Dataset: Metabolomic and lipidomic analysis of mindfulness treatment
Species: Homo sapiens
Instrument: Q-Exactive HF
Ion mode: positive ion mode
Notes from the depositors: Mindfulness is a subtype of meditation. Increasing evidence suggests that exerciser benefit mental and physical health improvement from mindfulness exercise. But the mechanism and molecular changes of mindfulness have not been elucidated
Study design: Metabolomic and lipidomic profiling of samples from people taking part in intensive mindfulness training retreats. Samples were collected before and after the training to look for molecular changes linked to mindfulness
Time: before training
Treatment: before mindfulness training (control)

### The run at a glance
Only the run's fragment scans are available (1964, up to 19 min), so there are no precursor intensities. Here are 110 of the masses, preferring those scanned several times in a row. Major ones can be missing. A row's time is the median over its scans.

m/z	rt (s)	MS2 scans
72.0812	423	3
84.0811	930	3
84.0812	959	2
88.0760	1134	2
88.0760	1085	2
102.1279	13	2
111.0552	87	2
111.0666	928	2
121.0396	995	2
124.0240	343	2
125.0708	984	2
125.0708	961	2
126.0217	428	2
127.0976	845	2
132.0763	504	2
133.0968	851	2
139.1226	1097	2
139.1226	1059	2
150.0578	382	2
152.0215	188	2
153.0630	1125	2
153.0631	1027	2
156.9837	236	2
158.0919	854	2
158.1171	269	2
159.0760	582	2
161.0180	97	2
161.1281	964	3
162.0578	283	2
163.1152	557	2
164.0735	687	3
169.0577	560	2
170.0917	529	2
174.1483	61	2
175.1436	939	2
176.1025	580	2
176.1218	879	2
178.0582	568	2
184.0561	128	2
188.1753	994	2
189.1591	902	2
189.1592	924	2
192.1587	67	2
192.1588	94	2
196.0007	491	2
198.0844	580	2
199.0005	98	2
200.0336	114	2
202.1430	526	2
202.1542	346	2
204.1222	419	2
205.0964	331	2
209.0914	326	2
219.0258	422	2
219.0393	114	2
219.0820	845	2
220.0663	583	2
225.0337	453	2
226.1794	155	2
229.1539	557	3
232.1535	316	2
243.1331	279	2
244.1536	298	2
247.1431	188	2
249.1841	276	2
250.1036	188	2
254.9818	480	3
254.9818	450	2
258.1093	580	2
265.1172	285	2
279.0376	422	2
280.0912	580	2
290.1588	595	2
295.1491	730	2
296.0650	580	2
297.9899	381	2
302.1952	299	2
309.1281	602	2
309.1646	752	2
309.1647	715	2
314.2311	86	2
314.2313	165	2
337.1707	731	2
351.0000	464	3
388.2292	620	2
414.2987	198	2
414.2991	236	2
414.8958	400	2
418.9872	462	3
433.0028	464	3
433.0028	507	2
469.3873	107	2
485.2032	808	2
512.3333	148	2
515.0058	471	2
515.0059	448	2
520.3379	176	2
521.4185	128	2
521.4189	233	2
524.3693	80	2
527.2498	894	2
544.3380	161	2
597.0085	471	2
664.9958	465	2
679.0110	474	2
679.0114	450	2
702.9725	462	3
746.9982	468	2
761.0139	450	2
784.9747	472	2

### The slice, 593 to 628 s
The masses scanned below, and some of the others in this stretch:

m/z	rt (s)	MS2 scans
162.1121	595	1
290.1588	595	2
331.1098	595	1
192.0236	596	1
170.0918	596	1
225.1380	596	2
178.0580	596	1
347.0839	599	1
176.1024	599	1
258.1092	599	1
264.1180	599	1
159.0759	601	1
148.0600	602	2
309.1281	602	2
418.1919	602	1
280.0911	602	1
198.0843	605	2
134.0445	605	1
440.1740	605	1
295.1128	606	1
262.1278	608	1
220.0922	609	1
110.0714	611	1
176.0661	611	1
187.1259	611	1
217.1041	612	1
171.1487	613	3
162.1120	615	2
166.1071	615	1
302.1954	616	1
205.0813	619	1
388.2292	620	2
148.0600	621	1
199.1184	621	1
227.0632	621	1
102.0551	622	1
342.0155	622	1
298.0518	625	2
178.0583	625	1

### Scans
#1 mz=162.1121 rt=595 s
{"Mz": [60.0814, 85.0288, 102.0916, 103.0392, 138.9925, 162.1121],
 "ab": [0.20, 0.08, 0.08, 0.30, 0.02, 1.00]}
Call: The ion is C7H16NO3+. Confidence 1.00.
Peak assignments: 60.0814 C3H10N+ | 85.0288 C4H5O2+ | 102.0916 C5H12NO+ (C2H4O2 lost) | 103.0392 C4H7O3+ (C3H9N lost) | 162.1121 C7H16NO3+ precursor

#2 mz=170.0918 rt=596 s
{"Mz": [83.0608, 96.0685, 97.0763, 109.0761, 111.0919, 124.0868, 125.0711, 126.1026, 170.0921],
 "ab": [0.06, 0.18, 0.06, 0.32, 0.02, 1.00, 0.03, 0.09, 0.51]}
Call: Ion C7H12N3O2+, likely [M+H]+ of C7H11N3O2; structure open. Confidence 0.99. Likely class: Carboxylic acids and derivatives.
Peak assignments: 83.0608 C4H7N2+ (C3H5NO2 lost) | 97.0763 C5H9N2+ (C2H3NO2 lost) | 109.0761 C6H9N2+ (CH3NO2 lost) | 124.0868 C6H10N3+ (CH2O2 lost) | 126.1026 C6H12N3+ (CO2 lost) | 170.0921 C7H12N3O2+ precursor
Chance of each structure for C7H11N3O2 [M+H]+: 3-methylhistidine, Cn1cncc1CC(N)C(=O)O (0.29) | 1-Methyl-L-histidine, Cn1cnc(CC(N)C(=O)O)c1 (0.19) | none of these (0.52)

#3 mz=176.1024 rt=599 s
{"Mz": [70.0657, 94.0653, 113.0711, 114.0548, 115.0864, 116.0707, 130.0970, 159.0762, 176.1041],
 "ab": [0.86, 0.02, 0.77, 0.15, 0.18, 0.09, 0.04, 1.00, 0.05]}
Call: [M+H]+, C6H13N3O3, NC(=O)NCCCC(N)C(=O)O, Citrulline [level 2]. Belongs to Organic acids and derivatives > Carboxylic acids and derivatives.
Peak assignments: 70.0657 C4H8N+ | 113.0711 C5H9N2O+ (CH5NO2 lost) | 114.0548 C5H8NO2+ (CH6N2O lost) | 115.0864 C5H11N2O+ (CH3NO2 lost) | 116.0707 C5H10NO2+ (CH4N2O lost) | 159.0762 C6H11N2O3+ (NH3 lost) | 176.1041 C6H14N3O3+ precursor

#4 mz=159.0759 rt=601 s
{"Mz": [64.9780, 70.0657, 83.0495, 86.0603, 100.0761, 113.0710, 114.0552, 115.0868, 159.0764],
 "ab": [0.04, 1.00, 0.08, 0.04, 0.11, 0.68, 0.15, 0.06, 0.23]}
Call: Elutes with scan 3, and the two masses fit one molecule, C6H13N3O3, as [M+H]+ there and [M+H-NH3]+ here. The ion is then C6H11N2O3+.
Peak assignments: 70.0657 C4H8N+ (C2H3NO3 lost) | 83.0495 C5H7O+ (CH4N2O2 lost) | 100.0761 C5H10NO+ (CHNO2 lost) | 113.0710 C5H9N2O+ (CH2O2 lost) | 114.0552 C5H8NO2+ (CH3NO lost) | 115.0868 C5H11N2O+ (CO2 lost) | 159.0764 C6H11N2O3+ precursor

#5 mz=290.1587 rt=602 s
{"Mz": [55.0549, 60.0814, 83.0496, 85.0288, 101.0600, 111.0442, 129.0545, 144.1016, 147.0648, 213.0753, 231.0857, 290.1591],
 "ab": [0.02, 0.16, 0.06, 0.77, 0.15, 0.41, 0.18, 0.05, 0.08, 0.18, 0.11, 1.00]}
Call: Lipid CAR 6:1;O2 (C13H23NO6, [M+H]+), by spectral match. Belongs to acylcarnitine.
Peak assignments: 55.0549 C4H7+ | 60.0814 C3H10N+ | 83.0496 C5H7O+ | 85.0288 C4H5O2+ | 101.0600 C5H9O2+ | 111.0442 C6H7O2+ | 129.0545 C6H9O3+ | 144.1016 C7H14NO2+ | 213.0753 C10H13O5+ | 231.0857 C10H15O6+ (C3H9N lost) | 290.1591 C13H24NO6+ precursor

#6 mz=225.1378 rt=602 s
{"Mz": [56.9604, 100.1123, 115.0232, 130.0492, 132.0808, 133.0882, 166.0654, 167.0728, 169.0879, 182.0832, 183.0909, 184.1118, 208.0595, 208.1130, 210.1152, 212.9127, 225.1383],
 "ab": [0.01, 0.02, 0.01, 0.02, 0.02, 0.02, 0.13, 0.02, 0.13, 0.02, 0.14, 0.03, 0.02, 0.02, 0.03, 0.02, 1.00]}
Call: Ion C15H17N2+, likely [M+H]+ of C15H16N2; structure open. Confidence 0.87.
Peak assignments: 132.0808 C9H10N+ (C6H7N lost) | 166.0654 C12H8N+ (C3H9N lost) | 167.0728 C12H9N+• | 169.0879 C12H11N+• | 182.0832 C12H10N2+• | 183.0909 C12H11N2+ (C3H6 lost) | 184.1118 C13H14N+ (C2H3N lost) | 208.1130 C15H14N+ (NH3 lost) | 210.1152 C14H14N2+• | 225.1383 C15H17N2+ precursor

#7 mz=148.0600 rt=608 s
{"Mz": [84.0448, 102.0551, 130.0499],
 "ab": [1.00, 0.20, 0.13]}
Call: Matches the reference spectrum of glutamic acid. Formula C5H9NO4, ion [M+H]+, structure NC(CCC(=O)O)C(=O)O. (Carboxylic acids and derivatives).
Peak assignments: 84.0448 C4H6NO+ (CH2O2 + H2O lost) | 102.0551 C4H8NO2+ (CH2O2 lost) | 130.0499 C5H8NO3+ (H2O lost)

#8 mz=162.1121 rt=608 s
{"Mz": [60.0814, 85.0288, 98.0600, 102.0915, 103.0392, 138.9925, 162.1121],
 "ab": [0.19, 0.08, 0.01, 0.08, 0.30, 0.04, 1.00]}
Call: The ion is C7H16NO3+. Confidence 1.00.
Peak assignments: 60.0814 C3H10N+ | 85.0288 C4H5O2+ | 102.0915 C5H12NO+ (C2H4O2 lost) | 103.0392 C4H7O3+ (C3H9N lost) | 162.1121 C7H16NO3+ precursor

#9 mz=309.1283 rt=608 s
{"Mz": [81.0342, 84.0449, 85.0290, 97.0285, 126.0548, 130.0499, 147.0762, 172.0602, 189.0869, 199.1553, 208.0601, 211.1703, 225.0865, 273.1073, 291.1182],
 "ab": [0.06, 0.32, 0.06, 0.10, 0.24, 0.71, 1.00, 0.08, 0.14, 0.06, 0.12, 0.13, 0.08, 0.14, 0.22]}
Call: Ion C11H21N2O8+, likely [M+H]+ of C11H20N2O8; structure open. Confidence 0.95. Likely class: Carboxylic acids and derivatives.
Peak assignments: 81.0342 C5H5O+ | 84.0449 C4H6NO+ | 85.0290 C4H5O2+ | 97.0285 C5H5O2+ | 126.0548 C6H8NO2+ | 130.0499 C5H8NO3+ | 147.0762 C5H11N2O3+ | 172.0602 C7H10NO4+ | 189.0869 C7H13N2O4+ | 208.0601 C10H10NO4+ | 225.0865 C10H13N2O4+ | 273.1073 C11H17N2O6+ (2 H2O lost) | 291.1182 C11H19N2O7+ (H2O lost)
Chance of each structure for C11H20N2O8 [M+H]+: NC(=O)CCC(NCC1(O)OCC(O)C(O)C1O)C(=O)O (0.12) | NC(=O)CCC(NCC(=O)C(O)C(O)C(O)CO)C(=O)O (0.10) | NC(=O)CCC(NC(C=O)C(O)C(O)C(O)CO)C(=O)O (in silico) (0.09) | NC(=O)CCC(NC1OC(CO)C(O)C(O)C1O)C(=O)O (0.05) | none of these (0.64)

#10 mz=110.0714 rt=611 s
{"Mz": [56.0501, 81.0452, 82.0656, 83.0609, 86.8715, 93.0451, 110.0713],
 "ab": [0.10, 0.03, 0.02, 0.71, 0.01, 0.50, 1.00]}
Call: Ion C5H8N3+, likely [M+H]+ of C5H7N3; structure open. Confidence 0.91.
Peak assignments: 56.0501 C3H6N+ (C2H2N2 lost) | 83.0609 C4H7N2+ (HCN lost) | 93.0451 C5H5N2+ (NH3 lost) | 110.0713 C5H8N3+ precursor
Chance of each structure for C5H7N3 [M+H]+: 2-(1H-imidazol-5-yl)ethenamine, NC=Cc1cnc[nH]1 (0.07) | 3,4-diaminopyridine, N=c1cc[nH]cc1N (0.04) | none of these (0.89)

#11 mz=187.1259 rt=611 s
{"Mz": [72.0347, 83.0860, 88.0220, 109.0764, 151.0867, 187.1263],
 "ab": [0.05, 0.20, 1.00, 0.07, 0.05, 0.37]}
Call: Ion C9H19N2S+, likely [M+H]+ of C9H18N2S; structure open. Confidence 0.92.
Peak assignments: 83.0860 C6H11+ | 88.0220 C3H6NS+ (C6H13N lost) | 109.0764 C6H9N2+ | 187.1263 C9H19N2S+ precursor
Chance of each structure for C9H18N2S [M+H]+: 3-cyclohexyl-1,1-dimethylthiourea, CN(C)C(=S)NC1CCCCC1 (0.22) | 3-butyl-2,3,6,7-tetrahydro-1,4-thiazepin-5-amine, CCCCC1CSCCC(N)=N1 (0.04) | none of these (0.74)

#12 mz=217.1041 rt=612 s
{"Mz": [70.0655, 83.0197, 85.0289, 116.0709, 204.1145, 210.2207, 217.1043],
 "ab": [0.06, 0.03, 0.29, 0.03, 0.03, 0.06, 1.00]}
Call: Not annotated.

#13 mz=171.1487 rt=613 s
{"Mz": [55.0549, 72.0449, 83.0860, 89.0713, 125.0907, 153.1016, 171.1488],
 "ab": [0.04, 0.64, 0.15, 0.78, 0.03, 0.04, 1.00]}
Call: Ion C9H19N2O+, likely [M+H]+ of C9H18N2O; structure open. Confidence 0.90.
Peak assignments: 55.0549 C4H7+ | 72.0449 C3H6NO+ (C6H13N lost) | 83.0860 C6H11+ (C3H8N2O lost) | 89.0713 C3H9N2O+ (C6H10 lost) | 171.1488 C9H19N2O+ precursor
Chance of each structure for C9H18N2O [M+H]+: 3-Cyclohexyl-1,1-dimethylurea, CN(C)C(=O)NC1CCCCC1 (0.28) | none of these (0.72)

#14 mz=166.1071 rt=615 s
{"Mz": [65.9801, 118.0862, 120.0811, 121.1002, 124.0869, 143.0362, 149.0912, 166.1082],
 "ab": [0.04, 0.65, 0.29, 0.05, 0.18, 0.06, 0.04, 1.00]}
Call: Best ion formula, uncertain: C6H16NO4+. The call may need more than this one scan. Confidence 0.72.
Peak assignments: 118.0862 C5H12NO2+ (CH4O2 lost) | 166.1082 C6H16NO4+ precursor

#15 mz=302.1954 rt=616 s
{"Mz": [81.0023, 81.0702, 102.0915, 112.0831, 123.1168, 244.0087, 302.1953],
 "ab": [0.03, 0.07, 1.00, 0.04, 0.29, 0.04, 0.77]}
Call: [M+H]+ of C15H27NO5; a weak lead is CC1(C)CC(OC(=O)CCC(=O)O)CC(C)(C)N1CCO or something close to it. Confidence 0.52.
Peak assignments: 81.0702 C6H9+ | 102.0915 C5H12NO+ | 123.1168 C9H15+ | 302.1953 C15H28NO5+ precursor
Chance of each structure for C15H27NO5 [M+H]+: CC1(C)CC(OC(=O)CCC(=O)O)CC(C)(C)N1CCO (0.38) | CC1(C)CC(O)CC(C)(C)N1CCOC(=O)CCC(=O)O (0.05) | CCON1C(C)(C)CC(OC(=O)CCC(=O)O)CC1(C)C (0.04) | CC(O)N1C(C)(C)CC(OC(=O)CCC(=O)O)CC1(C)C (0.03) | none of these (0.50)

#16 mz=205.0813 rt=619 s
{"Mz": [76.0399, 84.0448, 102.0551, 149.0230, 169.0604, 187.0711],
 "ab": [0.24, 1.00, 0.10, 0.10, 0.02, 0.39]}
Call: [M+H]+ of C7H12N2O5; a weak lead is NC(CCC(=O)O)C(=O)NCC(=O)O or something close to it. Confidence 0.52. Likely class: Carboxylic acids and derivatives.
Peak assignments: 76.0399 C2H6NO2+ | 84.0448 C4H6NO+ | 102.0551 C4H8NO2+ | 187.0711 C7H11N2O4+ (H2O lost)

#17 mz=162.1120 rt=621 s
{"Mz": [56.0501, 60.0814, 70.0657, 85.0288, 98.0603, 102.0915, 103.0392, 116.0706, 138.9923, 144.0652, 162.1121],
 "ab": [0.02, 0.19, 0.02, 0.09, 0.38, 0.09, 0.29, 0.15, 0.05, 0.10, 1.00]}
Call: The ion is C7H16NO3+. Confidence 1.00.
Peak assignments: 56.0501 C3H6N+ | 60.0814 C3H10N+ | 70.0657 C4H8N+ (C3H8O3 lost) | 85.0288 C4H5O2+ | 98.0603 C5H8NO+ | 102.0915 C5H12NO+ (C2H4O2 lost) | 103.0392 C4H7O3+ (C3H9N lost) | 116.0706 C5H10NO2+ (C2H6O lost) | 162.1121 C7H16NO3+ precursor

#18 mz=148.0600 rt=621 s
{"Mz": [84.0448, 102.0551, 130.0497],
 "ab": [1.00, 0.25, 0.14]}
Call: [M+H]+ of C5H9NO4: glutamic acid, NC(CCC(=O)O)C(=O)O. Confidence 0.94. Likely class: Carboxylic acids and derivatives.
Peak assignments: 84.0448 C4H6NO+ (CH2O2 + H2O lost) | 102.0551 C4H8NO2+ (CH2O2 lost) | 130.0497 C5H8NO3+ (H2O lost)
Chance of each structure for C5H9NO4 [M+H]+: glutamic acid, NC(CCC(=O)O)C(=O)O (0.94) | none of these (0.06)

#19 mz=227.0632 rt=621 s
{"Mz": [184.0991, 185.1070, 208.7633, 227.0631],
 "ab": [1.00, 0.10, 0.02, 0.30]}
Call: Comes out with scan 16, and the two masses fit one molecule, C7H12N2O5, as [M+H]+ there and [M+Na]+ here. So this ion is probably C7H12N2NaO5+.

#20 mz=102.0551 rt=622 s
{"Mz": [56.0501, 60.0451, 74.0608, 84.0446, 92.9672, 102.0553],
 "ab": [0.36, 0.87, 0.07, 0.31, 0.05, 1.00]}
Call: The ion is C4H8NO2+. May be an in-source fragment. Confidence 0.92.
Peak assignments: 56.0501 C3H6N+ (CH2O2 lost) | 60.0451 C2H6NO+ (C2H2O lost) | 74.0608 C3H8NO+ (CO lost) | 84.0446 C4H6NO+ (H2O lost) | 102.0553 C4H8NO2+ precursor

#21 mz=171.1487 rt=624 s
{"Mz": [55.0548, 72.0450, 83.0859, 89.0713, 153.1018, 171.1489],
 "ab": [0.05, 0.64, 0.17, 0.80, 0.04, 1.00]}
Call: Ion C9H19N2O+, likely [M+H]+ of C9H18N2O; structure open. Confidence 0.90.
Peak assignments: 55.0548 C4H7+ | 72.0450 C3H6NO+ (C6H13N lost) | 83.0859 C6H11+ (C3H8N2O lost) | 89.0713 C3H9N2O+ (C6H10 lost) | 171.1489 C9H19N2O+ precursor
Chance of each structure for C9H18N2O [M+H]+: 3-Cyclohexyl-1,1-dimethylurea, CN(C)C(=O)NC1CCCCC1 (0.28) | none of these (0.72)

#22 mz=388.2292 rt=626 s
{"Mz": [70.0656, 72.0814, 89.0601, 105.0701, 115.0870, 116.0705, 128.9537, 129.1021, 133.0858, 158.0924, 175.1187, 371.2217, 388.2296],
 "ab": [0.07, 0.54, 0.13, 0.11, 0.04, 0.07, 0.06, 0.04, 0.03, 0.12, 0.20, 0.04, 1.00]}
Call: Ion C15H30N7O5+, likely [M+H]+ of C15H29N7O5; structure open. Confidence 0.95. Likely class: Polypeptides.
Peak assignments: 70.0656 C4H8N+ | 72.0814 C4H10N+ | 89.0601 C4H9O2+ | 105.0701 C8H9+ | 115.0870 C5H11N2O+ | 116.0705 C5H10NO2+ | 129.1021 C6H13N2O+ | 133.0858 C6H13O3+ | 158.0924 C6H12N3O2+ | 175.1187 C6H15N4O2+ | 388.2296 C15H30N7O5+ precursor

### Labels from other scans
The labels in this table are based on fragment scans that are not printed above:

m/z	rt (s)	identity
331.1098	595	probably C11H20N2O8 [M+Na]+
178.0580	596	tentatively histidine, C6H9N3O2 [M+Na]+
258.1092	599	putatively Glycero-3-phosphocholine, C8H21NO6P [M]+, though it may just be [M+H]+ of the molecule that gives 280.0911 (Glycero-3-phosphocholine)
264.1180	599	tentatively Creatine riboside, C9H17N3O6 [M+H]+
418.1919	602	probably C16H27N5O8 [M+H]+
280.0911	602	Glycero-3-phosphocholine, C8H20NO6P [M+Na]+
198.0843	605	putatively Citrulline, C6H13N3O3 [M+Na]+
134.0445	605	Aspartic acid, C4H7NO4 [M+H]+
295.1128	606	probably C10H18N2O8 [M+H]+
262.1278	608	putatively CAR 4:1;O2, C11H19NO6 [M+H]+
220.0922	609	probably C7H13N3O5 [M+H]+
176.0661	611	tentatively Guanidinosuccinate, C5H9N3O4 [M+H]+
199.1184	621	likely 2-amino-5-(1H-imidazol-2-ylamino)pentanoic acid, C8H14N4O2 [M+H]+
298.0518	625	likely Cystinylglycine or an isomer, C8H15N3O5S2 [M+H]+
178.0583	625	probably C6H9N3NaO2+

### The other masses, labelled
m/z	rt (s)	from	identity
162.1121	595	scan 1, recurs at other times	C7H16NO3+ (perhaps background, or a peak's tail)
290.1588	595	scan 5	putatively CAR 6:1;O2, C13H23NO6 [M+H]+
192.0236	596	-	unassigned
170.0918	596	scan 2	probably C7H11N3O2 [M+H]+
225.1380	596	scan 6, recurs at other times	probably C15H16N2 [M+H]+ (perhaps background, or a peak's tail)
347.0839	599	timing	probably [M+K]+ of the molecule that gives 309.1281 (C11H20N2O8)
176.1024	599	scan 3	putatively Citrulline, C6H13N3O3 [M+H]+
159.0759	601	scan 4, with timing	probably [M+H-NH3]+ of the molecule that gives 176.1024 (putatively Citrulline)
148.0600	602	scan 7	putatively glutamic acid, C5H9NO4 [M+H]+
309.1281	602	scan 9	probably C11H20N2O8 [M+H]+
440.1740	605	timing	probably [M+Na]+ of the molecule that gives 418.1919 (C16H27N5O8)
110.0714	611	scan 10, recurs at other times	probably C5H7N3 [M+H]+ (perhaps background, or a peak's tail)
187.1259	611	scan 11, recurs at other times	probably C9H18N2S [M+H]+ (perhaps background, or a peak's tail)
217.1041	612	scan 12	unassigned
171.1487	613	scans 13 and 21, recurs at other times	probably C9H18N2O [M+H]+ (perhaps background, or a peak's tail)
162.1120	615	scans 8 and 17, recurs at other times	C7H16NO3+ (perhaps background, or a peak's tail)
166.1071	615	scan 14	tentatively C6H16NO4+
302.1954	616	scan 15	tentatively CC1(C)CC(OC(=O)CCC(=O)O)CC(C)(C)N1CCO or an isomer, C15H27NO5 [M+H]+, usually a lab contaminant
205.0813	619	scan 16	tentatively NC(CCC(=O)O)C(=O)NCC(=O)O or an isomer, C7H12N2O5 [M+H]+
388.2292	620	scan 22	probably C15H29N7O5 [M+H]+
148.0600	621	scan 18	glutamic acid, C5H9NO4 [M+H]+
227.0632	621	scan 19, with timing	probably [M+Na]+ of the molecule that gives 205.0813 (tentatively NC(CCC(=O)O)C(=O)NCC(=O)O or an isomer)
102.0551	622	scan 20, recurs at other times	C4H8NO2+ (perhaps background, or a peak's tail)
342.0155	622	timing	probably [M+2Na-H]+ of the molecule that gives 298.0518 (likely Cystinylglycine or an isomer)

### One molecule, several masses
- At 599 s, 2 masses probably come from one molecule, putatively Citrulline (C6H13N3O3): 176.1024 [M+H]+ and 159.0759 [M+H-NH3]+.
- At 602 s, 2 masses probably come from one molecule, C11H20N2O8: 309.1281 [M+H]+ and 347.0839 [M+K]+.
- At 602 s, 2 masses probably come from one molecule, C16H27N5O8: 418.1919 [M+H]+ and 440.1740 [M+Na]+.
- At 619 s, 2 masses probably come from one molecule, tentatively NC(CCC(=O)O)C(=O)NCC(=O)O or an isomer (C7H12N2O5): 205.0813 [M+H]+ and 227.0632 [M+Na]+.
- At 625 s, 2 masses probably come from one molecule, likely Cystinylglycine or an isomer (C8H15N3O5S2): 298.0518 [M+H]+ and 342.0155 [M+2Na-H]+.